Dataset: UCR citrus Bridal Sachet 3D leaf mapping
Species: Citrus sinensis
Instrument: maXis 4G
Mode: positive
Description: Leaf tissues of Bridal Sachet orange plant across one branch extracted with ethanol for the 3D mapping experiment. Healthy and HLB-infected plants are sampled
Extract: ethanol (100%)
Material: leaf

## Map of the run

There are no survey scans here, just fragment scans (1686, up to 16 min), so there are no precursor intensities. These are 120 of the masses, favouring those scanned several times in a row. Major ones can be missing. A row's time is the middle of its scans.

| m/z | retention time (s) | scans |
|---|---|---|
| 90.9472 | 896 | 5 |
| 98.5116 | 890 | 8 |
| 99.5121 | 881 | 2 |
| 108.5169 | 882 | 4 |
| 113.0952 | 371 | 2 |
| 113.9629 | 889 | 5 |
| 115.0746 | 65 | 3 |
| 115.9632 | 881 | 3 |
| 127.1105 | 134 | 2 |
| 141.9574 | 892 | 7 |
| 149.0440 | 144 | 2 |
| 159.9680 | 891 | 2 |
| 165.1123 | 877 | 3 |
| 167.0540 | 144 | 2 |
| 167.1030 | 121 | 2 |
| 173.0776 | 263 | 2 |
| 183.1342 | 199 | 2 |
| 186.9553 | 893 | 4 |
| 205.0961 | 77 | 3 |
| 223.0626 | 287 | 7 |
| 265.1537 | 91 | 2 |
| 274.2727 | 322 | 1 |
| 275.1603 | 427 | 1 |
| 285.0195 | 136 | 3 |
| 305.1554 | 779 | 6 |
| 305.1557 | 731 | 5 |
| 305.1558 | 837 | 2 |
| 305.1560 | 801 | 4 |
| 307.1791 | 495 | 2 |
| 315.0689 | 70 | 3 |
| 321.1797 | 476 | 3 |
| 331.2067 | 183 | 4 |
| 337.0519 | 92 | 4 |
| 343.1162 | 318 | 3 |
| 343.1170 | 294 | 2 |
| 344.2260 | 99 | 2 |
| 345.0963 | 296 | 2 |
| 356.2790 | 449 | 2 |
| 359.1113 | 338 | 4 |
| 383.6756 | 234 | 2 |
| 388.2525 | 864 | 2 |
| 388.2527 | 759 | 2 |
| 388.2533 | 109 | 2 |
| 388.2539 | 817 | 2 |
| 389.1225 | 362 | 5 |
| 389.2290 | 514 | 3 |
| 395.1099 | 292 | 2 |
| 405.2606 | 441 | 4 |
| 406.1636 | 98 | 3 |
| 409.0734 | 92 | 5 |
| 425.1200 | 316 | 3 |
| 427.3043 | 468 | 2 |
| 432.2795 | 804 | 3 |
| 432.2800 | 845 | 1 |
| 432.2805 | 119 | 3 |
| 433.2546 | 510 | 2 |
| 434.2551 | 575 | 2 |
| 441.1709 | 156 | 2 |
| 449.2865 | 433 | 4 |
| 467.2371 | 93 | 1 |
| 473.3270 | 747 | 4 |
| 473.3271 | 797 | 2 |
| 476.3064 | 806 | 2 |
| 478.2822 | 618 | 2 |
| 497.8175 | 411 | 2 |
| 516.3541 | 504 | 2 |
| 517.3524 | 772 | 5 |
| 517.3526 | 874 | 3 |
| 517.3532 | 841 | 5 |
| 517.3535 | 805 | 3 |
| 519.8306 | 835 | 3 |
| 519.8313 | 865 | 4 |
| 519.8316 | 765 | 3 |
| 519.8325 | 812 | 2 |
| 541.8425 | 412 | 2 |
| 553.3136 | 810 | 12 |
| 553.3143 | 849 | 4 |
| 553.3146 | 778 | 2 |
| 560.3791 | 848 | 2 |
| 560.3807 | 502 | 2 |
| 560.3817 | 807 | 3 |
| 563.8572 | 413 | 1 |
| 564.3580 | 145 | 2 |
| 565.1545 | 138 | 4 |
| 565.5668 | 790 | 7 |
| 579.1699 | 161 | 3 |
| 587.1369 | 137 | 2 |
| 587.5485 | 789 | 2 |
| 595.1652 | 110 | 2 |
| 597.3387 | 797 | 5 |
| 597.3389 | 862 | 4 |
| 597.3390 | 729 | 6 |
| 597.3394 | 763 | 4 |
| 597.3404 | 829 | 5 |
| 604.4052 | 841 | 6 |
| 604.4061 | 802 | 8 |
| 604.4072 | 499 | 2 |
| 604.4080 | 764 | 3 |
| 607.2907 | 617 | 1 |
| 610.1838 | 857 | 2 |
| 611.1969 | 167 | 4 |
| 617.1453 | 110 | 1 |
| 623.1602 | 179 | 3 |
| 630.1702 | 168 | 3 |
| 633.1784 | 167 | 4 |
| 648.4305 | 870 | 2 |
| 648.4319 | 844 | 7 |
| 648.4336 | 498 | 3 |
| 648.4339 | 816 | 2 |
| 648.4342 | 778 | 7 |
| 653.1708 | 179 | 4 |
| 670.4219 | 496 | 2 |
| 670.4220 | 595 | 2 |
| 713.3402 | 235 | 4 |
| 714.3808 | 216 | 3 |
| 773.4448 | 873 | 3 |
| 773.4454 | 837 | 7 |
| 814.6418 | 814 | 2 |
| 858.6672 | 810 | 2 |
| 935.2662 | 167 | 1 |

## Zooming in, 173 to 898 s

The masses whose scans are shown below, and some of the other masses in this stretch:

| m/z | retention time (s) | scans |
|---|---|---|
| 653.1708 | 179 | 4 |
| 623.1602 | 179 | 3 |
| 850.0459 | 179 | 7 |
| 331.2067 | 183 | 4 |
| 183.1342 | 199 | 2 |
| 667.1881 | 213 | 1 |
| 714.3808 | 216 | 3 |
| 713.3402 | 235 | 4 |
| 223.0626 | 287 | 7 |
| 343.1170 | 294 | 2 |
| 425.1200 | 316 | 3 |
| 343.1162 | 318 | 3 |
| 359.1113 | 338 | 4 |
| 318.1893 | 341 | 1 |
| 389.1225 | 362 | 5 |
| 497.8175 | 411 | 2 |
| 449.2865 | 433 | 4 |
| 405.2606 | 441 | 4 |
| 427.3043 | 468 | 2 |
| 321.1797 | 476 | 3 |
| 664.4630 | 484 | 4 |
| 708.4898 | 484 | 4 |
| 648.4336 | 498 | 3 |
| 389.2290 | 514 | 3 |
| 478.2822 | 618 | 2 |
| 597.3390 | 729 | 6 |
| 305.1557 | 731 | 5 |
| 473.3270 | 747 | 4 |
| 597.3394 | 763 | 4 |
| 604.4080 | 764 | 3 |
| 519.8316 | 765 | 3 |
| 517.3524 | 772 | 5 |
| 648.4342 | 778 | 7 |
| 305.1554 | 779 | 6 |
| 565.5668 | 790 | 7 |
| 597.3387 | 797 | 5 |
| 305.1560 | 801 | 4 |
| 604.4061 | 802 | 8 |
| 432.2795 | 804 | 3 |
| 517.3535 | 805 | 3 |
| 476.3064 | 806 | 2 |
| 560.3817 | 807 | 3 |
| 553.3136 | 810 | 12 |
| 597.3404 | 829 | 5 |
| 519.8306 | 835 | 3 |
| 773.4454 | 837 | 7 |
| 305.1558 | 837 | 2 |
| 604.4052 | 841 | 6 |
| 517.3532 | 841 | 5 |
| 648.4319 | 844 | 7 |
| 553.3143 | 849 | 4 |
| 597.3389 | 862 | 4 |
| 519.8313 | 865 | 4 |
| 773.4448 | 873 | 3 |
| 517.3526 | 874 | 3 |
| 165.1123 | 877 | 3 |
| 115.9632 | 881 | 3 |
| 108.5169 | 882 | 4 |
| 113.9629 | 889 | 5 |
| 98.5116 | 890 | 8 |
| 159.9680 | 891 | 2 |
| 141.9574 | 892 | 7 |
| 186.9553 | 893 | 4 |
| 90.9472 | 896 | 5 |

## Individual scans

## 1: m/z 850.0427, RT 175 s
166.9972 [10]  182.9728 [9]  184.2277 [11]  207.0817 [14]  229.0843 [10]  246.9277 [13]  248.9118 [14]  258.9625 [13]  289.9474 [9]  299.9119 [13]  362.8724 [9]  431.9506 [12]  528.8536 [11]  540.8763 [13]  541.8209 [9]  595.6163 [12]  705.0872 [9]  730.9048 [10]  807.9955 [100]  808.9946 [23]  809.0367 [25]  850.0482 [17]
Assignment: Neutral losses: C3H6 to 807.9955. No confident formula. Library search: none.

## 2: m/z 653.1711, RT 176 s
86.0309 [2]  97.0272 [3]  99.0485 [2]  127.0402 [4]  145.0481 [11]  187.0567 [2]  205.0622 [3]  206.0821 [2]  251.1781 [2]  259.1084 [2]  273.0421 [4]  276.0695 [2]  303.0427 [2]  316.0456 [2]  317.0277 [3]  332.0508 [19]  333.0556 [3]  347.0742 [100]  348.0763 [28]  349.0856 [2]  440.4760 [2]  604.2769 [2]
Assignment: The ion is C29H33O17+.
Fragment ions: 347.0742 = C17H15O8+; 273.0421 = C7H13O11+; 145.0481 = C6H9O4+

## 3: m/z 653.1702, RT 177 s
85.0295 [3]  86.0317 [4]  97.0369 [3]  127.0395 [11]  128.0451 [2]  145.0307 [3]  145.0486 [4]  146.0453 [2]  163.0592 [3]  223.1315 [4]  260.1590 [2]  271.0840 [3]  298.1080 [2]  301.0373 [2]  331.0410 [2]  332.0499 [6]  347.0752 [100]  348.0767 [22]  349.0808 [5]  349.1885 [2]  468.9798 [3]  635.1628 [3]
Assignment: C29H33O17+; most likely C29H32O17 as [M+H]+. No structure assigned.
Fragment ions: 347.0752 = C17H15O8+; 145.0486 = C6H9O4+; 127.0395 = C6H7O3+
Possible structures for C29H32O17 [M+H]+ (probability): 0.29 COc1cc(-c2oc3c(OC)c(O)cc(O)c3c(=O)c2OC2OC(COC(=O)CC(C)(O)CC(=O)O)C(O)C(O)C2O)ccc1O; 0.07 COc1cc(-c2oc3cc(O)c(OC)c(O)c3c(=O)c2OC2OC(COC(=O)CC(C)(O)CC(=O)O)C(O)C(O)C2O)ccc1O (in silico); 0.64 something else

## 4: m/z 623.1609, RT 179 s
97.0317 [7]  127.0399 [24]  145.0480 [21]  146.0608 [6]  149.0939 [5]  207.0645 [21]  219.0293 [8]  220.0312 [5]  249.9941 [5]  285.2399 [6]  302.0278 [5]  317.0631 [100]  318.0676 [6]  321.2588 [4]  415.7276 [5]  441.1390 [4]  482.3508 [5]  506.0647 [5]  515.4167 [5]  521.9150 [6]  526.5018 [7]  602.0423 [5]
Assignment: The ion is C28H31O16+. Class: Flavonoids.
Fragment ions: 441.1390 = C20H25O11+; 317.0631 = C16H13O7+; 219.0293 = C11H7O5+; 207.0645 = C11H11O4+; 145.0480 = C6H9O4+; 127.0399 = C6H7O3+
Possible structures for C28H32O17 [M+H-H2O]+ (probability): 0.06 Isorhamnetin 3-gentiobioside, COc1cc(-c2oc3cc(O)cc(O)c3c(=O)c2OC2OC(COC3OC(CO)C(O)C(O)C3O)C(O)C(O)C2O)ccc1O; 0.04 COc1cc(O)c2c(=O)c(OC3OC(CO)C(OC4OC(CO)C(O)C(O)C4O)C(O)C3O)c(-c3ccc(O)c(O)c3)oc2c1; 0.90 something else

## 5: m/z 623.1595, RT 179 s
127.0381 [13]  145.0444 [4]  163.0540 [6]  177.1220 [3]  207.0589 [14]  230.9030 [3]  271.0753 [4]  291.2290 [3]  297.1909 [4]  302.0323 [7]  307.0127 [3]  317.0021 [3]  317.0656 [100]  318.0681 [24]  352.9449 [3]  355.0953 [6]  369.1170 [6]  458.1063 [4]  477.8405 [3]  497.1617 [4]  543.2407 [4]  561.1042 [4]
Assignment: [M+H]+ of C28H30O16; a weak lead is COc1cc(-c2oc3cc(O)cc(O)c3c(=O)c2OC2OC(COC(=O)CC(C)(O)CC(=O)O)C(O)C(O)C2O)ccc1O or something close to it.
Fragment ions: 369.1170 = C17H21O9+; 317.0656 = C16H13O7+; 163.0540 = C13H7+; 127.0381 = C6H7O3+

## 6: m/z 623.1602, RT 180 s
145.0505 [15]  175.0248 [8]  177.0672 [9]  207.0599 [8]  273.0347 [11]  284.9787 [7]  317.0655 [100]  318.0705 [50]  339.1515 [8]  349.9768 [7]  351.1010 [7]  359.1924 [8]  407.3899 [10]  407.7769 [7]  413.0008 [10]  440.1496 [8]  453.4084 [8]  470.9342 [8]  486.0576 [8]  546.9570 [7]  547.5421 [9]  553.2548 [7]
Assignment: The ion is C28H31O16+.
Fragment ions: 413.0008 = C15H9O14+; 317.0655 = C16H13O7+; 145.0505 = C6H9O4+
Possible structures for C28H30O16 [M+H]+ (probability): 0.10 COc1cc(-c2oc3cc(O)cc(O)c3c(=O)c2OC2OC(COC(=O)CC(C)(O)CC(=O)O)C(O)C(O)C2O)ccc1O; 0.90 something else

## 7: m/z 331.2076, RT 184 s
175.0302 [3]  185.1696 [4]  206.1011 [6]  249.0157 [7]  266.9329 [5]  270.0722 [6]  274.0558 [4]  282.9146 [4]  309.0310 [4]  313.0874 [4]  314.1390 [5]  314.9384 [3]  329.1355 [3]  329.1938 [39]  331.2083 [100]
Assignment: The ion is C15H32NaO6+. Another ion of the same compound would help confirm this.

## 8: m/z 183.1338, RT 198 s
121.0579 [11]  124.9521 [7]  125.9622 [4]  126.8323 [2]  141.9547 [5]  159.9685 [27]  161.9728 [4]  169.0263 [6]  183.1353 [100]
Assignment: Best ion formula, uncertain: C9H20NaO2+. Another ion of the same compound would help confirm this.

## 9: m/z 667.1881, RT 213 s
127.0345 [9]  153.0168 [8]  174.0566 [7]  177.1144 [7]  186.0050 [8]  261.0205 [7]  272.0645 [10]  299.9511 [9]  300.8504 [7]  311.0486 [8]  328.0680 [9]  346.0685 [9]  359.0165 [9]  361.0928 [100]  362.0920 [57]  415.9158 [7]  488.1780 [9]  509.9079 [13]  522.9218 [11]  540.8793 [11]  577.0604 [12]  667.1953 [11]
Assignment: Best ion formula, uncertain: C30H35O17+.
Fragment ions: 153.0168 = C7H5O4+

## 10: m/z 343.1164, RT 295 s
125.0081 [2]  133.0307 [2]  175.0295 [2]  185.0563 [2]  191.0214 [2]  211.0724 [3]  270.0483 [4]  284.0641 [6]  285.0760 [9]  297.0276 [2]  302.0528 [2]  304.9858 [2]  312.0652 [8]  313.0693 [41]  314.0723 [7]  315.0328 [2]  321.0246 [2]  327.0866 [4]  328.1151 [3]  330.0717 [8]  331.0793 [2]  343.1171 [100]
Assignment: C19H19O6+; most likely C19H18O6 as [M+H]+. No structure assigned.
Fragment ions: 343.1171 = C19H19O6+ (precursor); 327.0866 = C18H15O6+ (loss of CH4); 313.0693 = C17H13O6+ (loss of C2H6); 285.0760 = C16H13O5+ (loss of C3H6O)
Possible structures for C19H18O6 [M+H]+ (probability): 0.14 6-Demethoxytangeretin, COc1ccc(-c2cc(=O)c3c(OC)cc(OC)c(OC)c3o2)cc1; 0.86 something else

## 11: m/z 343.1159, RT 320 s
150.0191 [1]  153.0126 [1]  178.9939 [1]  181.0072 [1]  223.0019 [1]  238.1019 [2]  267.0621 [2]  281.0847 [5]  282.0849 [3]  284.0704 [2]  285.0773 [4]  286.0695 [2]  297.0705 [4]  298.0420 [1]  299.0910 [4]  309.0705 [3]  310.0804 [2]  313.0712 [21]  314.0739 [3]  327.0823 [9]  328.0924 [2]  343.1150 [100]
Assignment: [M+H]+ of C19H18O6: Scutellarein tetramethyl ether, COc1ccc(-c2cc(=O)c3c(OC)c(OC)c(OC)cc3o2)cc1, or an isomer much like it. Class: Flavonoids.
Fragment ions: 343.1150 = C19H19O6+ (precursor); 327.0823 = C18H15O6+ (loss of CH4); 313.0712 = C17H13O6+ (loss of C2H6); 299.0910 = C17H15O5+ (loss of C2H4O); 285.0773 = C16H13O5+ (loss of C3H6O); 267.0621 = C16H11O4+ (loss of C3H8O2)
Possible structures for C19H18O6 [M+H]+ (probability): 0.38 Scutellarein tetramethyl ether, COc1ccc(-c2cc(=O)c3c(OC)c(OC)c(OC)cc3o2)cc1; 0.03 2-(4-hydroxy-3-methylphenyl)-5,6,7-trimethoxychromen-4-one, COc1cc2oc(-c3ccc(O)c(C)c3)cc(=O)c2c(OC)c1OC; 0.59 something else

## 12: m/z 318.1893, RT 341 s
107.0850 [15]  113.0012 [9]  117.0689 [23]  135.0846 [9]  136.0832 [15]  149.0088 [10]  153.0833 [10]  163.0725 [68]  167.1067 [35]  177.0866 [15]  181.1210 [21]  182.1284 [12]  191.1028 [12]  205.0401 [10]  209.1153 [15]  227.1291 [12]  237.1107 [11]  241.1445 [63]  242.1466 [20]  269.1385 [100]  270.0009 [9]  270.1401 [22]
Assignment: C15H28NO6+; most likely C15H24O6 as [M+NH4]+. No structure assigned.
Fragment ions: 269.1385 = C14H21O5+; 241.1445 = C13H21O4+ (loss of C2H7NO2); 237.1107 = C13H17O4+; 209.1153 = C12H17O3+; 181.1210 = C11H17O2+; 167.1067 = C10H15O2+; 149.0088 = C4H5O6+; 117.0689 = C9H9+; 107.0850 = C8H11+

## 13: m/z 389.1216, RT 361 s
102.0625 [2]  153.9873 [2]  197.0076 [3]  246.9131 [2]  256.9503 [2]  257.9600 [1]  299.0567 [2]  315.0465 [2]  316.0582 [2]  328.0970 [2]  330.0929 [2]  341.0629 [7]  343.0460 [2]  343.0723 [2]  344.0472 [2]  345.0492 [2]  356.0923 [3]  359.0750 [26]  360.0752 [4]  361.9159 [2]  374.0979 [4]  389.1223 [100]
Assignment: C20H21O8+; most likely C20H20O8 as [M+H]+. No structure assigned. Class: Flavonoids.
Fragment ions: 389.1223 = C20H21O8+ (precursor); 359.0750 = C18H15O8+ (loss of C2H6); 341.0629 = C18H13O7+; 315.0465 = C16H11O7+ (loss of C4H10O); 299.0567 = C16H11O6+ (loss of C4H10O2); 197.0076 = C8H5O6+
Possible structures for C20H20O8 [M+H]+ (probability): 0.13 5-Demethylnobiletin, COc1ccc(-c2cc(=O)c3c(O)c(OC)c(OC)c(OC)c3o2)cc1OC; 0.09 UNII-8YB4C23QVN, COc1ccc(-c2cc(=O)c3c(OC)c(OC)c(O)c(OC)c3o2)cc1OC; 0.04 4'-hydroxy-3',5,6,7,8-pentamethoxyflavone, COc1cc(-c2cc(=O)c3c(OC)c(OC)c(OC)c(OC)c3o2)ccc1O; 0.74 something else

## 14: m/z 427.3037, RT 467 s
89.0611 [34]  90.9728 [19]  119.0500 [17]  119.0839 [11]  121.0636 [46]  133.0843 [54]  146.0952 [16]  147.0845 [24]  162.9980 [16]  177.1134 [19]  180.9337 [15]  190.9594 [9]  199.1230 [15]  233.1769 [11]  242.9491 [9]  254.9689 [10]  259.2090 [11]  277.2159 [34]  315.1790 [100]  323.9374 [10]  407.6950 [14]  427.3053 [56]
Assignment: The ion is C24H43O6+. Another ion of the same compound would help confirm this.
Fragment ions: 427.3053 = C24H43O6+ (precursor); 315.1790 = C16H27O6+; 277.2159 = C18H29O2+; 121.0636 = C8H9O+; 119.0839 = C9H11+; 119.0500 = C8H7O+

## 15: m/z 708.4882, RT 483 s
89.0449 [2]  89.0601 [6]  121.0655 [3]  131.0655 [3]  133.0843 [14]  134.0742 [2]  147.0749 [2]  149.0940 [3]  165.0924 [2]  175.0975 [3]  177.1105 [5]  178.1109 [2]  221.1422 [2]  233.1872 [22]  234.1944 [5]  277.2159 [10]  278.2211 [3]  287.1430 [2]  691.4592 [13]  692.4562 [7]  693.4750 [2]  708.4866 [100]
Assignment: The ion is C36H70NO12+.
Fragment ions: 708.4866 = C36H70NO12+ (precursor); 692.4562 = C35H66NO12+ (loss of CH4); 691.4592 = C36H67O12+ (loss of NH3); 287.1430 = C21H19O+; 277.2159 = C18H29O2+; 175.0975 = C8H15O4+; 149.0940 = C10H13O+; 133.0843 = C6H13O3+; 121.0655 = C8H9O+; 89.0601 = C4H9O2+

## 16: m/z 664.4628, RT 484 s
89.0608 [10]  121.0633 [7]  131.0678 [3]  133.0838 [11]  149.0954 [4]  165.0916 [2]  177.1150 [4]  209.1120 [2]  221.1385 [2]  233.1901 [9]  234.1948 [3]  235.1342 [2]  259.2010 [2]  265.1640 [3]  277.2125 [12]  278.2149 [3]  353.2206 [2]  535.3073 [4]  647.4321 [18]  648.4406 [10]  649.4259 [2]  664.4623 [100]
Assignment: The ion is C34H66NO11+. Class: Benzene and substituted derivatives.
Fragment ions: 664.4623 = C34H66NO11+ (precursor); 647.4321 = C34H63O11+ (loss of NH3); 535.3073 = C26H47O11+; 277.2125 = C18H29O2+; 265.1640 = C12H25O6+; 221.1385 = C10H21O5+; 165.0916 = C10H13O2+; 149.0954 = C10H13O+; 121.0633 = C8H9O+; 89.0608 = C4H9O2+

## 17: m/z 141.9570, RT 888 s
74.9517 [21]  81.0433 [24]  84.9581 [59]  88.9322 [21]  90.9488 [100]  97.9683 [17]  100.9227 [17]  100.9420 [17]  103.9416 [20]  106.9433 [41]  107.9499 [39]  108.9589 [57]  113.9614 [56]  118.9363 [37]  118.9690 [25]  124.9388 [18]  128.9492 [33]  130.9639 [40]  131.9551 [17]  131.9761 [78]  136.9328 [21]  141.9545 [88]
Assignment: Reads as inorganic or metal-containing ion.

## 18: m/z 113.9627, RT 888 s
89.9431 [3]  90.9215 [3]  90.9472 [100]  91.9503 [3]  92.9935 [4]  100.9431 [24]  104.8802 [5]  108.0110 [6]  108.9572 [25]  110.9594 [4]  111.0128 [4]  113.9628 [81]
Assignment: Likely iron adduct ion: FeC2H4NO+. This scan alone may not settle the call.

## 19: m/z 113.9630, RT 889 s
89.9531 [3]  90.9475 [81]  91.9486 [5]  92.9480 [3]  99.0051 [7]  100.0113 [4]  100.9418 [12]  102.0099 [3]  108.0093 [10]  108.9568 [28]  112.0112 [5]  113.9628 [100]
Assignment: Reads as inorganic or metal-containing ion.

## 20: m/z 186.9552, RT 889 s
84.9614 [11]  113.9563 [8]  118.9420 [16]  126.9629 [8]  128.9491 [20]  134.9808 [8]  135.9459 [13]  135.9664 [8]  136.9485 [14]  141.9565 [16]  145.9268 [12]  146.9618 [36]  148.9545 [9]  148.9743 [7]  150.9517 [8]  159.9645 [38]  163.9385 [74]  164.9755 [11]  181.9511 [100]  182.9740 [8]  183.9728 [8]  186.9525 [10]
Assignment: Reads as inorganic or metal-containing ion. This scan alone may not settle the call.

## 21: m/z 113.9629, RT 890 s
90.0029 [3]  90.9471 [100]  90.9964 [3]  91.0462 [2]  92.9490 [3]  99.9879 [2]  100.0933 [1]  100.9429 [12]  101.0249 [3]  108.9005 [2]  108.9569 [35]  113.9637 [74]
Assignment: Reads as inorganic or metal-containing ion.

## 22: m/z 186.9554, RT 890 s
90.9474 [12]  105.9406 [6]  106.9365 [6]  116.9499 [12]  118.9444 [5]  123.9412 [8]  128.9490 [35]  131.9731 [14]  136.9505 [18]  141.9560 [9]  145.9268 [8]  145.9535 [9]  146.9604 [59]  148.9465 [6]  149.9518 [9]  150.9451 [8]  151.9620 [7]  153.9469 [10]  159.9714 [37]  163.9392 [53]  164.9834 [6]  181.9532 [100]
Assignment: Reads as inorganic or metal-containing ion.

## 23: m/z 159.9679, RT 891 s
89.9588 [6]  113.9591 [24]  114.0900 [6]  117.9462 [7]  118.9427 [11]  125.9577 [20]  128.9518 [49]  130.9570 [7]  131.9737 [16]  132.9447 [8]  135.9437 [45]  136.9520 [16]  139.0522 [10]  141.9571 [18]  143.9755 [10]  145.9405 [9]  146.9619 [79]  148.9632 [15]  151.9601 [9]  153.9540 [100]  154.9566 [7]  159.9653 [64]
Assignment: Reads as inorganic or metal-containing ion.

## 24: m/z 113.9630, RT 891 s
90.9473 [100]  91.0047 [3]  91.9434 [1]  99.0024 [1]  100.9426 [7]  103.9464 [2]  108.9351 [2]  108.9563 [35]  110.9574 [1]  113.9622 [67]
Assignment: Reads as inorganic or metal-containing ion.

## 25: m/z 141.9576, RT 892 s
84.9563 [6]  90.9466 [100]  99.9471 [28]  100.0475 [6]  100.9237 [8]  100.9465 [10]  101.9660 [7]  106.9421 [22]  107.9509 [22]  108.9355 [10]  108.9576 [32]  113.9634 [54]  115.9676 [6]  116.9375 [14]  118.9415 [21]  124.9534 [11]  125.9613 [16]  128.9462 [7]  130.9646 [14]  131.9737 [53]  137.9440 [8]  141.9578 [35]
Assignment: Reads as inorganic or metal-containing ion.

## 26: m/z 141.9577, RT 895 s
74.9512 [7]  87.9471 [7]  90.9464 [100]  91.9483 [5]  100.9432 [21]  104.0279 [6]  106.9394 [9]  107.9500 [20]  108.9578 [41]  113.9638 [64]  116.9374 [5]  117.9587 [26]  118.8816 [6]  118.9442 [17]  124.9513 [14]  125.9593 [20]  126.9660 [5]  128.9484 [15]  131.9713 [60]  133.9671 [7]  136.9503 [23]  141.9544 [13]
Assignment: Reads as inorganic or metal-containing ion.

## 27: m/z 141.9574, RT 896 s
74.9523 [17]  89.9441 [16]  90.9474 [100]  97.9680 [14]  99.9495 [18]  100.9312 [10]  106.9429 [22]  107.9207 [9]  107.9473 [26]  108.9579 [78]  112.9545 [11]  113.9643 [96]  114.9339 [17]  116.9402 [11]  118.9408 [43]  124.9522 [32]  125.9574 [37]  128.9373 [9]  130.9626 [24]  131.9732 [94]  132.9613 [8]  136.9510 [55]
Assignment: Reads as inorganic or metal-containing ion.

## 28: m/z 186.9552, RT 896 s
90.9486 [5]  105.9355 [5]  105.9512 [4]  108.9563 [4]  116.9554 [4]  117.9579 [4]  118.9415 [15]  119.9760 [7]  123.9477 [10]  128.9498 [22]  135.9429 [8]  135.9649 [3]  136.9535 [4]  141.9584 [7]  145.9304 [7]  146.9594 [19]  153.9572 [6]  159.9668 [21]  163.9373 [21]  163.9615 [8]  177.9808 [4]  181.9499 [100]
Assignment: Reads as inorganic or metal-containing ion.

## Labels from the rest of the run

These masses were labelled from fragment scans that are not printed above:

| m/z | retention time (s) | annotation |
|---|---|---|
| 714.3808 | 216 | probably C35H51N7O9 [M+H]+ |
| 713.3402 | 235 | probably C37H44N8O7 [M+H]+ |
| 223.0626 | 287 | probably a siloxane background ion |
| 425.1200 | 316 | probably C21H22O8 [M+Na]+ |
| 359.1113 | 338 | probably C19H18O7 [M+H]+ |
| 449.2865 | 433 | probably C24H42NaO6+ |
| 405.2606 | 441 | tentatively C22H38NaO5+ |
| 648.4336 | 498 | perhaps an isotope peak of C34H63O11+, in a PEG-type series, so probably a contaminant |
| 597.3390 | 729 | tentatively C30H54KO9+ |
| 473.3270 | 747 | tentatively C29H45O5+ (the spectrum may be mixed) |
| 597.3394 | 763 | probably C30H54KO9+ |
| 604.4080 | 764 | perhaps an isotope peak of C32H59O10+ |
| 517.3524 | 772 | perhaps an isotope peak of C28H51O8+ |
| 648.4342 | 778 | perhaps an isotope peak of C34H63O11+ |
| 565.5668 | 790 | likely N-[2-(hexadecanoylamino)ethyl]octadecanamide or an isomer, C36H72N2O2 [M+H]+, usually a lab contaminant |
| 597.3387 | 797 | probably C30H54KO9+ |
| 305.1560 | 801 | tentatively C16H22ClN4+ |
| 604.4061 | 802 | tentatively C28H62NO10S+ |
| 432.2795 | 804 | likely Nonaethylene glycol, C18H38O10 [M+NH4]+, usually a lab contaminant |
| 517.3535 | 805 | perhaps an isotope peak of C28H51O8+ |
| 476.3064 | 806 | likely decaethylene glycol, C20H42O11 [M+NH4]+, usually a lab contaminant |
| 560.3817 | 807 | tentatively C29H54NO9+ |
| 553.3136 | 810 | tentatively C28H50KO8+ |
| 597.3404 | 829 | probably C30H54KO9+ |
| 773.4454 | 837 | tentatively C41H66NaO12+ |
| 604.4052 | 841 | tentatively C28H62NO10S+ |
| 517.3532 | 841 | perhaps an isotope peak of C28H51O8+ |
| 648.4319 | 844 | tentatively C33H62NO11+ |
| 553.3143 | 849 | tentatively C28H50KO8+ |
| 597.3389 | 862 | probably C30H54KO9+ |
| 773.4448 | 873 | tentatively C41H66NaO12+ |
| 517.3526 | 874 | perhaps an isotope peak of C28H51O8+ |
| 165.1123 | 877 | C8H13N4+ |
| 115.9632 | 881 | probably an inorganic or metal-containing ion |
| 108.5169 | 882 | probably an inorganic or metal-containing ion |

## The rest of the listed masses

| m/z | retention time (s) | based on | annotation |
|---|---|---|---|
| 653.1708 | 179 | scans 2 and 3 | probably C29H32O17 [M+H]+ |
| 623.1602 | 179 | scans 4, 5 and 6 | tentatively COc1cc(-c2oc3cc(O)cc(O)c3c(=O)c2OC2OC(COC(=O)CC(C)(O)CC(=O)O)C(O)C(O)C2O)ccc1O or an isomer, C28H30O16 [M+H]+ |
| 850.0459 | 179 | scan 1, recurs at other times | not assigned (perhaps background, or a peak's tail) |
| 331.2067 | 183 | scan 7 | probably C15H32NaO6+ |
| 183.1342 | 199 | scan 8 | tentatively C9H20NaO2+ |
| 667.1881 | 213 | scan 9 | tentatively C30H35O17+ |
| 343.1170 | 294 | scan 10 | probably C19H18O6 [M+H]+ |
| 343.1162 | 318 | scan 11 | Scutellarein tetramethyl ether or an isomer, C19H18O6 [M+H]+ |
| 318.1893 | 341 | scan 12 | probably C15H24O6 [M+NH4]+ |
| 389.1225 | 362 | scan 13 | probably C20H20O8 [M+H]+ |
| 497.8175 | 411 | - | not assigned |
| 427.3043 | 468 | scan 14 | probably C24H43O6+ |
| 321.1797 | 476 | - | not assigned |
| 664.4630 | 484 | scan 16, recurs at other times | C34H66NO11+ (perhaps background, or a peak's tail) |
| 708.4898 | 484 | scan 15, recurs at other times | C36H70NO12+ (perhaps background, or a peak's tail) |
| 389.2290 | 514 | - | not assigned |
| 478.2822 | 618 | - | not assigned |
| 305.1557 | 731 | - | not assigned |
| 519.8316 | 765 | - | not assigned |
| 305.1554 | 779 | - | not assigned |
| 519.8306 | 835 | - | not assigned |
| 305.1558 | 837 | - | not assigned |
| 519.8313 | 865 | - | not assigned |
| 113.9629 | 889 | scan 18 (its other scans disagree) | probably an iron adduct ion |
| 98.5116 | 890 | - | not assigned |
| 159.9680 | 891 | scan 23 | probably an inorganic or metal-containing ion |
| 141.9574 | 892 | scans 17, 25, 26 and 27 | probably an inorganic or metal-containing ion |
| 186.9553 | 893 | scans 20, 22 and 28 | probably an inorganic or metal-containing ion |
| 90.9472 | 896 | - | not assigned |